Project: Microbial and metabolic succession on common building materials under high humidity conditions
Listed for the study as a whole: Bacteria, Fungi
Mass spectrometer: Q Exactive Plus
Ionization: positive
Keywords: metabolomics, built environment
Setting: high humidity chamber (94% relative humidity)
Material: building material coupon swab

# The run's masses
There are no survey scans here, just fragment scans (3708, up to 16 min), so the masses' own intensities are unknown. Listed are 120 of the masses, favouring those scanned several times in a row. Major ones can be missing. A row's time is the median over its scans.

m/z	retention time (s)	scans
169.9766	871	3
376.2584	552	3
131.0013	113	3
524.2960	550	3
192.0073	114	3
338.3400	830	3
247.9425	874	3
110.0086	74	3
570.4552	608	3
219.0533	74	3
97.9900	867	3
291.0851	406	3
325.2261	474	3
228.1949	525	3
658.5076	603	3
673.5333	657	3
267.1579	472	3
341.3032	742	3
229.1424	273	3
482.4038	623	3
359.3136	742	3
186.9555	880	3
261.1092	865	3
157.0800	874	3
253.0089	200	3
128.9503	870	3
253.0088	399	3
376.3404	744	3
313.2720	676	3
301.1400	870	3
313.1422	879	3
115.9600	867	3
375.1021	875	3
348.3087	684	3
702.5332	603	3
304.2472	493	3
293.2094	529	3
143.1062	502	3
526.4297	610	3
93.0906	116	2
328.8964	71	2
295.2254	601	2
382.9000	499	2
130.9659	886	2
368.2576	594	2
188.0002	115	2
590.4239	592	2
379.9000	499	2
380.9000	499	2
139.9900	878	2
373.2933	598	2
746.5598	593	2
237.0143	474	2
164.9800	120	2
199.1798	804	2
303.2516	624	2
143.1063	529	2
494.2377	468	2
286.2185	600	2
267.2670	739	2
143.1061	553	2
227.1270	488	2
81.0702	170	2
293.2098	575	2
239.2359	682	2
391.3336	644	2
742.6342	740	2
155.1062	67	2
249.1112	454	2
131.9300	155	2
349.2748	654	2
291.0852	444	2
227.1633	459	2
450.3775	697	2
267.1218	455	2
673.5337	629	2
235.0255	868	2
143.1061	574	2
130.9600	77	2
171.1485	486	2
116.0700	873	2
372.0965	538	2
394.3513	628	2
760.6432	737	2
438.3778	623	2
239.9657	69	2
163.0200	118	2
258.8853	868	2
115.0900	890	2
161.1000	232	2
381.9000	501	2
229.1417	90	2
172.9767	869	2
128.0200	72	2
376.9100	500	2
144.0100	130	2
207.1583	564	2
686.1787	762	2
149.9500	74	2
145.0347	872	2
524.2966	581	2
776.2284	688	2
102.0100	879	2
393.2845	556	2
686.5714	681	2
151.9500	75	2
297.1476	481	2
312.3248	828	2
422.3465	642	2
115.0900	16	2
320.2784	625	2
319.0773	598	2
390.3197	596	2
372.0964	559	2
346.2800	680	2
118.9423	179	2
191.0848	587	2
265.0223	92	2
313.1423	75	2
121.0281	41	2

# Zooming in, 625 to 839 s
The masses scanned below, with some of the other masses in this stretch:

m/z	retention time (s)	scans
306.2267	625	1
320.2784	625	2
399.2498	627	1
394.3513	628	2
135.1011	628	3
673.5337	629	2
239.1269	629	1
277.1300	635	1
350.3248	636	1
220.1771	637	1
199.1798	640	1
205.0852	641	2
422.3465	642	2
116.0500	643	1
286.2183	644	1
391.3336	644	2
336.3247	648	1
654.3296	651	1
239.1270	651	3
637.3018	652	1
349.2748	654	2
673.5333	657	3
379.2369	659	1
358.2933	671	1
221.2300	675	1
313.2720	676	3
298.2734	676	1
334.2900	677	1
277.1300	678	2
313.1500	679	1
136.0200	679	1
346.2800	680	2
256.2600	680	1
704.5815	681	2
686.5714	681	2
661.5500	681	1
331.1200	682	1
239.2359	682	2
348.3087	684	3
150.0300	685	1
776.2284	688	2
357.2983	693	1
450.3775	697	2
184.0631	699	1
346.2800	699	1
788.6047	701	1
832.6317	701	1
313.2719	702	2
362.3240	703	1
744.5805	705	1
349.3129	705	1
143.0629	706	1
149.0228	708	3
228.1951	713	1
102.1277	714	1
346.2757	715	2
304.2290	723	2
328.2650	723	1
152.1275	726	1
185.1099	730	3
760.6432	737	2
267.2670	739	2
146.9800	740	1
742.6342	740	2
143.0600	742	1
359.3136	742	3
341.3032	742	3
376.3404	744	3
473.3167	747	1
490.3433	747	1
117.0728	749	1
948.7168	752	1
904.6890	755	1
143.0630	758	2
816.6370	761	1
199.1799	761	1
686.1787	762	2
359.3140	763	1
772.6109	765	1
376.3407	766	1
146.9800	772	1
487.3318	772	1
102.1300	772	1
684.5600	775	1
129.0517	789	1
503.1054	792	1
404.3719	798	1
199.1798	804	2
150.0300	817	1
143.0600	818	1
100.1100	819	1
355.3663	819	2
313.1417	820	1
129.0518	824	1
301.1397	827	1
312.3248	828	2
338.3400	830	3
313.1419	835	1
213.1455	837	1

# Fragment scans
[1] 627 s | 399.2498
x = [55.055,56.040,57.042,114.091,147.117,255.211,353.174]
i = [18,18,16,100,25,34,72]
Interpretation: Best ion formula, uncertain: C18H40O7P+. A better scan would help confirm this.

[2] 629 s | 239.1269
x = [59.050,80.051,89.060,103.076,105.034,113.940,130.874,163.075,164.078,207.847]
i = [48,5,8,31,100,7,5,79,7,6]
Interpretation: Assigned product ions: 163.075 C10H11O2+, 105.034 C7H5O+, 103.076 C5H11O2+, 59.050 C3H7O+. Likely formula C13H18O4 ([M+H]+, ion C13H19O4+). Estimated probability 0.98.
Chance of each structure for C13H18O4 [M+H]+: 2-[2-(2-methoxyethoxy)ethoxy]-1-phenylethanone, COCCOCCOCC(=O)c1ccccc1 0.14; 1-(2-hydroxypropoxy)propan-2-yl benzoate, CC(O)COCC(C)OC(=O)c1ccccc1 0.09; other 0.77

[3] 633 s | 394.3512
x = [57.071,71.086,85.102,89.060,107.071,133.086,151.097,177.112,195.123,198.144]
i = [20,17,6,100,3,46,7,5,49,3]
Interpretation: Likely formula C21H44O5 ([M+NH4]+, ion C21H48NO5+). Estimated probability 0.97.

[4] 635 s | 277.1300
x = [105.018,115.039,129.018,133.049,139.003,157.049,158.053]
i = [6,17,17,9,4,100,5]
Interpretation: Fragments: 157.049 C7H9O4+, 115.039 C5H7O3+. [M+H]+ of C12H20O7: Triethyl citrate, CCOC(=O)CC(O)(CC(=O)OCC)C(=O)OCC. Estimated probability 0.94.
Chance of each structure for C12H20O7 [M+H]+: Triethyl citrate, CCOC(=O)CC(O)(CC(=O)OCC)C(=O)OCC 0.94; other 0.06

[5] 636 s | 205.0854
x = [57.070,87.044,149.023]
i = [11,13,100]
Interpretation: Composition C12H13O3+; not identified further. Estimated probability 1.00.

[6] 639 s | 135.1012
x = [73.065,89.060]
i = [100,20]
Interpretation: Composition C6H15O3+; not identified further. Estimated probability 1.00.

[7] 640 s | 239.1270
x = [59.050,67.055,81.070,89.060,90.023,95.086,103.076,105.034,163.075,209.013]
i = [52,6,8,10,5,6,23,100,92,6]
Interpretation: Likely formula C13H18O4 ([M+H]+, ion C13H19O4+). Estimated probability 0.98.
Chance of each structure for C13H18O4 [M+H]+: 2-[2-(2-methoxyethoxy)ethoxy]-1-phenylethanone, COCCOCCOCC(=O)c1ccccc1 0.14; 1-(2-hydroxypropoxy)propan-2-yl benzoate, CC(O)COCC(C)OC(=O)c1ccccc1 0.09; other 0.77

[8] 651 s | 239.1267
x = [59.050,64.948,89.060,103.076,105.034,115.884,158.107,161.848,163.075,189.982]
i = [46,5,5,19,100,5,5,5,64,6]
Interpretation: Likely formula C13H18O4 ([M+H]+, ion C13H19O4+). Estimated probability 0.98.
Chance of each structure for C13H18O4 [M+H]+: 2-[2-(2-methoxyethoxy)ethoxy]-1-phenylethanone, COCCOCCOCC(=O)c1ccccc1 0.14; 1-(2-hydroxypropoxy)propan-2-yl benzoate, CC(O)COCC(C)OC(=O)c1ccccc1 0.09; other 0.77

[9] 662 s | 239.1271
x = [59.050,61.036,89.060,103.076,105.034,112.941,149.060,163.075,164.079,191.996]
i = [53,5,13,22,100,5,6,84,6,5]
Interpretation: Assigned product ions: 163.075 C10H11O2+, 105.034 C7H5O+. Likely formula C13H18O4 ([M+H]+, ion C13H19O4+). Estimated probability 0.98.
Chance of each structure for C13H18O4 [M+H]+: 2-[2-(2-methoxyethoxy)ethoxy]-1-phenylethanone, COCCOCCOCC(=O)c1ccccc1 0.14; 1-(2-hydroxypropoxy)propan-2-yl benzoate, CC(O)COCC(C)OC(=O)c1ccccc1 0.09; other 0.77

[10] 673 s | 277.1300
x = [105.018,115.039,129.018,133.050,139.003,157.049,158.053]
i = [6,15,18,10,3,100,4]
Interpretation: [M+H]+ of C12H20O7: Triethyl citrate, CCOC(=O)CC(O)(CC(=O)OCC)C(=O)OCC. Estimated probability 0.94.
Chance of each structure for C12H20O7 [M+H]+: Triethyl citrate, CCOC(=O)CC(O)(CC(=O)OCC)C(=O)OCC 0.94; other 0.06

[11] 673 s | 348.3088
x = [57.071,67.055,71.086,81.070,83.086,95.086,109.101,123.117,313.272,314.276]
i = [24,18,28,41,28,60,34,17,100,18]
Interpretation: Fragments: 313.272 C19H37O3+, 109.101 C8H13+, 95.086 C7H11+, 83.086 C6H11+, 81.070 C6H9+, 71.086 C5H11+. Level 3: C19H38O4 | [M+NH4]+ | MG 16:0 or isomer. The spectrum gives chain length, not branching or attachment site.

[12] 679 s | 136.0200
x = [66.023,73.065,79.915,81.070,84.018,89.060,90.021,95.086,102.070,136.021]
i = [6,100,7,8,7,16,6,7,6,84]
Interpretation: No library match. Formula: undetermined.

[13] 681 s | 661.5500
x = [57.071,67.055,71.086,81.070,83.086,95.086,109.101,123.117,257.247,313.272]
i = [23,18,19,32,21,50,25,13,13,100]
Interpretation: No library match. Candidate ion formulas, none certain: C38H78O6P+, score 0.64; C45H73O3+, score 0.14; C40H73N2O5+, score 0.10. If right, neutral C38H77O6P, [M+H]+. Small ions: 109.101 C8H13+, 95.086 C7H11+, 83.086 C6H11+, 81.070 C6H9+, 57.071 C4H9+.

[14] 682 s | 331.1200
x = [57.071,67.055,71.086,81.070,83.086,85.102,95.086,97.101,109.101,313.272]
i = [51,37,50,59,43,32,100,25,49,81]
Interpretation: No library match. Formula: undetermined. Small ions: 109.101 C8H13+, 95.086 C7H11+, 81.070 C6H9+, 71.086 C5H11+, 57.071 C4H9+.

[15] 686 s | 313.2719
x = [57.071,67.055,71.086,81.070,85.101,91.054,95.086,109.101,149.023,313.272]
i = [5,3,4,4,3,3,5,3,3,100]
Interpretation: Composition C19H37O3+; not identified further. Estimated probability 1.00.

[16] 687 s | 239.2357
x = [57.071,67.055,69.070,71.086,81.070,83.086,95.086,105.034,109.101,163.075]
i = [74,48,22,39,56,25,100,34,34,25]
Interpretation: Composition C16H31O+; not identified further. Estimated probability 1.00.

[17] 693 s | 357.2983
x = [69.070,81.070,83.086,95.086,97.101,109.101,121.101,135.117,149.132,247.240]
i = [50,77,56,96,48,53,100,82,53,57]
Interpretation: Fragment formulas: 135.117 C10H15+, 121.101 C9H13+, 95.086 C7H11+, 81.070 C6H9+. [M+H]+ of MG 18:1, C21H40O4. Estimated probability 0.96.

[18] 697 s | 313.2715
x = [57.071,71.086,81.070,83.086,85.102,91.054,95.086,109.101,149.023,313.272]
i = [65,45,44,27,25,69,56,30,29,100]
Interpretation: Fragments: 95.086 C7H11+, 91.054 C7H7+, 71.086 C5H11+, 57.071 C4H9+. Composition C19H37O3+; not identified further. Estimated probability 1.00.

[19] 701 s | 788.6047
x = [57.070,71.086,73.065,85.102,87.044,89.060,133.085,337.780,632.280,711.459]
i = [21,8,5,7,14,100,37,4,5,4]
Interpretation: Fragments: 133.085 C6H13O3+, 89.060 C4H9O2+, 87.044 C4H7O2+, 57.070 C4H9+. Likely formula C40H82O13 ([M+NH4]+, ion C40H86NO13+). Estimated probability 0.97.
Chance of each structure for C40H82O13 [M+NH4]+: CCCCCCCCCCCCCCCCOCCOCCOCCOCCOCCOCCOCCOCCOCCOCCOCCOCCO 0.48; CCCCCCCCCCCCC(CC)COCCOCCOCCOCCOCCOCCOCCOCCOCCOCCOCCOCCO 0.03; other 0.49

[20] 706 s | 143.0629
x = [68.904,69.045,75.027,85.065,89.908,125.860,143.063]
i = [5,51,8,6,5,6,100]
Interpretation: Likely formula C6H10N2S ([M+H]+, ion C6H11N2S+). Estimated probability 0.85.

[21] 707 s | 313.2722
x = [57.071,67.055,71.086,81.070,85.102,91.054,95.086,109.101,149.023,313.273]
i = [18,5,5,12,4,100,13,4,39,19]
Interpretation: A weak lead: MG 16:0, C19H38O4, [M+H-H2O]+. Estimated probability 0.57.

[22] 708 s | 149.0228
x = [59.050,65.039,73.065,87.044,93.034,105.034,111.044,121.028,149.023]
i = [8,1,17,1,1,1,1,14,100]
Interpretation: Composition C8H5O3+; not identified further.

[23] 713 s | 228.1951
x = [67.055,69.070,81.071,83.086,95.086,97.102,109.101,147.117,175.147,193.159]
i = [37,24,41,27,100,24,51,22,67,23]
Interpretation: Assigned product ions: 175.147 C13H19+, 109.101 C8H13+, 95.086 C7H11+. Composition C13H26NO2+; not identified further. Estimated probability 1.00.

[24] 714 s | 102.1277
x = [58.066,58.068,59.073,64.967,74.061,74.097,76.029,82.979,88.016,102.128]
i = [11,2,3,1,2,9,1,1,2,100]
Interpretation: Likely formula C6H15N ([M+H]+, ion C6H16N+). Estimated probability 0.99.
Chance of each structure for C6H15N [M+H]+: Triethylamine, CCN(CC)CC 0.44; hexylamine, CCCCCCN 0.22; methanidyl(3-methylbutyl)azanium, [CH2-][NH2+]CCC(C)C 0.04; other 0.30

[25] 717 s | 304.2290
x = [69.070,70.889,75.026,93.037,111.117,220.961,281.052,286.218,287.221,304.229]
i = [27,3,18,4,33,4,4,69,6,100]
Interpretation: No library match. Candidate ion formulas, none certain: C16H34NO2S+, score 0.48. Precursor loses H2O to 286.218. Small ions: 111.117 C8H15+, 69.070 C5H9+.

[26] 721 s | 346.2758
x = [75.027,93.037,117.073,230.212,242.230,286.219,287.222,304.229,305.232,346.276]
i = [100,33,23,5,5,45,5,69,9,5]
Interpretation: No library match. Candidate ion formulas, none certain: C19H40NO2S+, score 0.29. Precursor loses C3H6 to 304.229.

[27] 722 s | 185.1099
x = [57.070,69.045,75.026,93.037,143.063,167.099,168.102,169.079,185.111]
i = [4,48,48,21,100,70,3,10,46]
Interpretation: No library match. Formula: undetermined. Precursor loses H2O to 167.099, C3H6 to 143.063. Small ions: 69.045 C3H5N2+.

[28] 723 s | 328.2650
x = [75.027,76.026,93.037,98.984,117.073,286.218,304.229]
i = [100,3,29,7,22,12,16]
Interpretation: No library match. Candidate ion formulas, none certain: C19H38NOS+, score 0.21. Precursor loses C3H6 to 286.218.

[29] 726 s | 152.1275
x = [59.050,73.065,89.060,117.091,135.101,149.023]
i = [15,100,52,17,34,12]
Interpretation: Assigned product ions: 135.101 C6H15O3+, 117.091 C6H13O2+, 89.060 C4H9O2+, 73.065 C4H9O+, 59.050 C3H7O+. Likely 2-(2-Ethoxyethoxy)ethanol, CCOCCOCCO (C6H14O3, [M+NH4]+). Estimated probability 0.81.
Chance of each structure for C6H14O3 [M+NH4]+: 2-(2-Ethoxyethoxy)ethanol, CCOCCOCCO 0.81; other 0.19

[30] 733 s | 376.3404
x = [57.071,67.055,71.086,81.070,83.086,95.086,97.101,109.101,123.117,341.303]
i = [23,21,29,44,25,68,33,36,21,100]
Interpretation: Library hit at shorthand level: MG 18:0 | C21H42O4 | [M+NH4]+.

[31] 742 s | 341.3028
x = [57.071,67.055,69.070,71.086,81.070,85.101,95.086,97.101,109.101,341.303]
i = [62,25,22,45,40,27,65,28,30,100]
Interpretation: Comes out with scan 30, and the two masses fit one molecule, C21H42O4, as [M+NH4]+ there and [M+H-H2O]+ here. The ion is then C21H41O3+.

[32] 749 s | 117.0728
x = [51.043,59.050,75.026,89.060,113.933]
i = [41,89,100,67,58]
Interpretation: Likely formula C6H12S ([M+H]+, ion C6H13S+). Some main peaks are unassigned, so the spectrum may be mixed.

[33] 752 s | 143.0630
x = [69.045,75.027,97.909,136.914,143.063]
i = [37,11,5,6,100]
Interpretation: Fragments: 75.027 C3H7S+, 69.045 C3H5N2+. Likely formula C6H10N2S ([M+H]+, ion C6H11N2S+). Estimated probability 0.94.
Chance of each structure for C6H10N2S [M+H]+: 3-imidazol-1-ylpropane-1-thiol, SCCCn1ccnc1 0.08; 2-pyrazol-1-ylpropane-2-thiol, CC(C)(S)n1cccn1 0.04; 1-imidazol-1-ylpropane-2-thiol, CC(S)Cn1ccnc1 0.04; other 0.84

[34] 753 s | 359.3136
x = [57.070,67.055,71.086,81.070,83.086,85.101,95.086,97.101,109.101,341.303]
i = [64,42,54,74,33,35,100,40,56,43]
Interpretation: This mass peaks at the same time as that of scan 30, and together they fit one molecule, C21H42O4, as [M+NH4]+ there and [M+H]+ here. MG 18:0, C21H42O4, [M+H]+ (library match).

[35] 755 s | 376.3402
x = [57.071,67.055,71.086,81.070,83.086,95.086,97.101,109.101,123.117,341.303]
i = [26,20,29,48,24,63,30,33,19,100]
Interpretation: Fragment formulas: 341.303 C21H41O3+, 109.101 C8H13+, 95.086 C7H11+, 81.070 C6H9+. C21H42O4, [M+NH4]+: MG 18:0 or an isomer (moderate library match). Branching and the place of the chain on the backbone are not determined.

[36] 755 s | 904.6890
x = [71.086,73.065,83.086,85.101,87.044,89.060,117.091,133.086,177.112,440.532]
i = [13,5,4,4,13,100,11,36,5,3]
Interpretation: Fragments: 133.086 C6H13O3+, 89.060 C4H9O2+. Likely formula C46H94O15 ([M+NH4]+, ion C46H98NO15+). Estimated probability 0.93.
Chance of each structure for C46H94O15 [M+NH4]+: CCCCCCCCCCCCCCCCCCOCCOCCOCCOCCOCCOCCOCCOCCOCCOCCOCCOCCOCCOCCO 0.49; other 0.51

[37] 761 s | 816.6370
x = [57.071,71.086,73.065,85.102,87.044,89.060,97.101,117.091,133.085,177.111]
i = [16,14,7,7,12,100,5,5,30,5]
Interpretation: Likely formula C42H86O13 ([M+NH4]+, ion C42H90NO13+). Estimated probability 0.96.
Chance of each structure for C42H86O13 [M+NH4]+: CCCCCCCCCCCCCCCCCCOCCOCCOCCOCCOCCOCCOCCOCCOCCOCCOCCOCCO 0.49; other 0.51

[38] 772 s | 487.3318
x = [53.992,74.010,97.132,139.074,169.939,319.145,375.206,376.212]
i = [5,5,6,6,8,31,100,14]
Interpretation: Assigned ions: 375.206 C22H32O3P+, 319.145 C18H24O3P+. Likely formula C30H47O3P ([M+H]+, ion C30H48O3P+). Estimated probability 0.76.
Chance of each structure for C30H47O3P [M+H]+: CCP(=O)(Oc1ccc(C(C)(C)C)cc1C(C)(C)C)Oc1ccc(C(C)(C)C)cc1C(C)(C)C (in silico) 0.13; bis(2,4-ditert-butylphenyl) ethyl phosphite, CCOP(Oc1ccc(C(C)(C)C)cc1C(C)(C)C)Oc1ccc(C(C)(C)C)cc1C(C)(C)C 0.06; bis(2,4-ditert-butyl-6-methylphenyl) hydrogen phosphite, Cc1cc(C(C)(C)C)cc(C(C)(C)C)c1OP(O)Oc1c(C)cc(C(C)(C)C)cc1C(C)(C)C 0.04; other 0.77

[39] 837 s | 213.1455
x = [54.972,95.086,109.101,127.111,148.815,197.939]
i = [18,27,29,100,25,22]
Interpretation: Likely formula C12H20O3 ([M+H]+, ion C12H21O3+). Estimated probability 0.77.

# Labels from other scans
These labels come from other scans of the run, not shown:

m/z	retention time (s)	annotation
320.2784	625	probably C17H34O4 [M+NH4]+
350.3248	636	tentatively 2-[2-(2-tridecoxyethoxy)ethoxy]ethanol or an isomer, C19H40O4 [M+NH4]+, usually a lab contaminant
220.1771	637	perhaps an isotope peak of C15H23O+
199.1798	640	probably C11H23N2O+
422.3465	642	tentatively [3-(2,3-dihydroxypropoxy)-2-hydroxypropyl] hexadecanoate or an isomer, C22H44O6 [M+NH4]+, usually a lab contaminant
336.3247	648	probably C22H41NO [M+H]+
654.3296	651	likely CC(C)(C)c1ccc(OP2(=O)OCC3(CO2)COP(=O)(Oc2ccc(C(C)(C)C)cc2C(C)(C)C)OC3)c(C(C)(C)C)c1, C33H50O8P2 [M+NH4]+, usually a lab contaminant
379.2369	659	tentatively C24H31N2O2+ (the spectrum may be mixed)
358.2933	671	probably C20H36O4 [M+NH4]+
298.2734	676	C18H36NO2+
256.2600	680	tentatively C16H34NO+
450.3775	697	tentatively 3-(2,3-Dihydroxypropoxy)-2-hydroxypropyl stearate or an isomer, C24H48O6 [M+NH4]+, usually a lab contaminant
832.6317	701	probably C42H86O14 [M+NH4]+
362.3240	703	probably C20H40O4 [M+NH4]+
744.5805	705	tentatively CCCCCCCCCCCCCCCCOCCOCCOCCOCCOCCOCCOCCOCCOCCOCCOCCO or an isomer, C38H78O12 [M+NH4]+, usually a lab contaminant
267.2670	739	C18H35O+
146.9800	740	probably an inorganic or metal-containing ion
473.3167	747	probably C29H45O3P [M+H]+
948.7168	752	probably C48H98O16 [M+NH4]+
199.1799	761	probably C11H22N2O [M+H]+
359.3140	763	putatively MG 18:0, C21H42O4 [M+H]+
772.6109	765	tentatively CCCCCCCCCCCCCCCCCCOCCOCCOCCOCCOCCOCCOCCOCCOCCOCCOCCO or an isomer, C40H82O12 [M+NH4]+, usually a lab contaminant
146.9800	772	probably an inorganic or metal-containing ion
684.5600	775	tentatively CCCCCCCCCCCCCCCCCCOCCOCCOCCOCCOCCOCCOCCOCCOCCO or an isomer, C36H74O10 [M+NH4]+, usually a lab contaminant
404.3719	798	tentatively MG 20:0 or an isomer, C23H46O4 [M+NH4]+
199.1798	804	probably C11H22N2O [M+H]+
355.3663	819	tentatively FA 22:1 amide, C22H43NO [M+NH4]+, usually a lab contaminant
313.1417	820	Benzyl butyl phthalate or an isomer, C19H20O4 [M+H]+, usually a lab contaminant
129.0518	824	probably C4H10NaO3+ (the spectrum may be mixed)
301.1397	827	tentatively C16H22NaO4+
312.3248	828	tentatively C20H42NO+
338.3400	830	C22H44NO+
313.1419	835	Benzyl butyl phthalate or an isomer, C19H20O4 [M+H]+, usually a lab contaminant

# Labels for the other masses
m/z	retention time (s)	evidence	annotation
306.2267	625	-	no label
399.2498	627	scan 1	tentatively C18H40O7P+
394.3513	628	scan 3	probably C21H44O5 [M+NH4]+, in a PEG-type series, so probably a contaminant
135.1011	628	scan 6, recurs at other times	C6H15O3+ (perhaps background, or a peak's tail)
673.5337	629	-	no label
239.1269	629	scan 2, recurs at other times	probably C13H18O4 [M+H]+ (perhaps background, or a peak's tail)
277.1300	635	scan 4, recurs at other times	Triethyl citrate, C12H20O7 [M+H]+, usually a lab contaminant (perhaps background, or a peak's tail)
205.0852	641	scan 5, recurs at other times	C12H13O3+ (perhaps background, or a peak's tail)
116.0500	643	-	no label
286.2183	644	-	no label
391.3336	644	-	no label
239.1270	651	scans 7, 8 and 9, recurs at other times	probably C13H18O4 [M+H]+ (perhaps background, or a peak's tail)
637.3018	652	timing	probably [M+H]+ of the molecule that gives 654.3296 (C33H50O8P2), usually a lab contaminant
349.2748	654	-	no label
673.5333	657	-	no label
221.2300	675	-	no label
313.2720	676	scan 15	C19H37O3+
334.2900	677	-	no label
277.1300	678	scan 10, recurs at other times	Triethyl citrate, C12H20O7 [M+H]+, usually a lab contaminant (perhaps background, or a peak's tail)
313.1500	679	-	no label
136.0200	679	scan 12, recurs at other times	no label (perhaps background, or a peak's tail)
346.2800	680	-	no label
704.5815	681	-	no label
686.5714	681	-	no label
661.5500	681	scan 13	no label
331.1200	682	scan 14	no label
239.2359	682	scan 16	C16H31O+
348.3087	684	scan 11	tentatively MG 16:0 or an isomer, C19H38O4 [M+NH4]+
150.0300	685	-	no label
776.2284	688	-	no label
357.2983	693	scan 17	MG 18:1, C21H40O4 [M+H]+
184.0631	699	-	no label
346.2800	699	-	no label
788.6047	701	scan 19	probably C40H82O13 [M+NH4]+
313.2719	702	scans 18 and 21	tentatively MG 16:0, C19H38O4 [M+H-H2O]+
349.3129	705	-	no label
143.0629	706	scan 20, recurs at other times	probably C6H10N2S [M+H]+ (perhaps background, or a peak's tail)
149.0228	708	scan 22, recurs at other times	probably C8H5O3+ (perhaps background, or a peak's tail)
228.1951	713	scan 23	C13H26NO2+
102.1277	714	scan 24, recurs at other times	probably C6H15N [M+H]+ (perhaps background, or a peak's tail)
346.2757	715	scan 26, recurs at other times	no label (perhaps background, or a peak's tail)
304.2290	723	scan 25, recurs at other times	no label (perhaps background, or a peak's tail)
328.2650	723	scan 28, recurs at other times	no label (perhaps background, or a peak's tail)
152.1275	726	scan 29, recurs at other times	likely 2-(2-Ethoxyethoxy)ethanol, C6H14O3 [M+NH4]+, usually a lab contaminant (perhaps background, or a peak's tail)
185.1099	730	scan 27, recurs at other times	no label (perhaps background, or a peak's tail)
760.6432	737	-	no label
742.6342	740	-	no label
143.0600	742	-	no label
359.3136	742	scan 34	putatively MG 18:0, C21H42O4 [M+H]+
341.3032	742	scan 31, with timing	probably [M+H-H2O]+ of the molecule that gives 359.3136 (putatively MG 18:0)
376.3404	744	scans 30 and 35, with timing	probably [M+NH4]+ of the molecule that gives 359.3136 (putatively MG 18:0)
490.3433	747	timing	probably [M+NH4]+ of the molecule that gives 473.3167 (C29H45O3P)
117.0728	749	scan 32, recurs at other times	probably C6H12S [M+H]+ (the spectrum may be mixed) (perhaps background, or a peak's tail)
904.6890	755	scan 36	probably C46H94O15 [M+NH4]+
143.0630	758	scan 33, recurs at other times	probably C6H10N2S [M+H]+ (perhaps background, or a peak's tail)
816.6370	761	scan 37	probably C42H86O13 [M+NH4]+
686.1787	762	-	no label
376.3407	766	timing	probably [M+NH4]+ of the molecule that gives 359.3140 (putatively MG 18:0)
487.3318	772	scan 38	probably C30H47O3P [M+H]+
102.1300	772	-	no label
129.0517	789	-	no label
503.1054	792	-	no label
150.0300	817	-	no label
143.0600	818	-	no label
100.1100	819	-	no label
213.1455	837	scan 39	probably C12H20O3 [M+H]+

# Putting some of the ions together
- At 651 s, 2 masses probably come from one molecule, likely CC(C)(C)c1ccc(OP2(=O)OCC3(CO2)COP(=O)(Oc2ccc(C(C)(C)C)cc2C(C)(C)C)OC3)c(C(C)(C)C)c1 (C33H50O8P2), usually a lab contaminant: 654.3296 [M+NH4]+ and 637.3018 [M+H]+.
- At 742 s, 3 masses probably come from one molecule, putatively MG 18:0 (C21H42O4): 359.3136 [M+H]+, 376.3404 [M+NH4]+ and 341.3032 [M+H-H2O]+.
- At 747 s, 2 masses probably come from one molecule, C29H45O3P: 473.3167 [M+H]+ and 490.3433 [M+NH4]+.
- At 763 s, 2 masses probably come from one molecule, putatively MG 18:0 (C21H42O4): 359.3140 [M+H]+ and 376.3407 [M+NH4]+.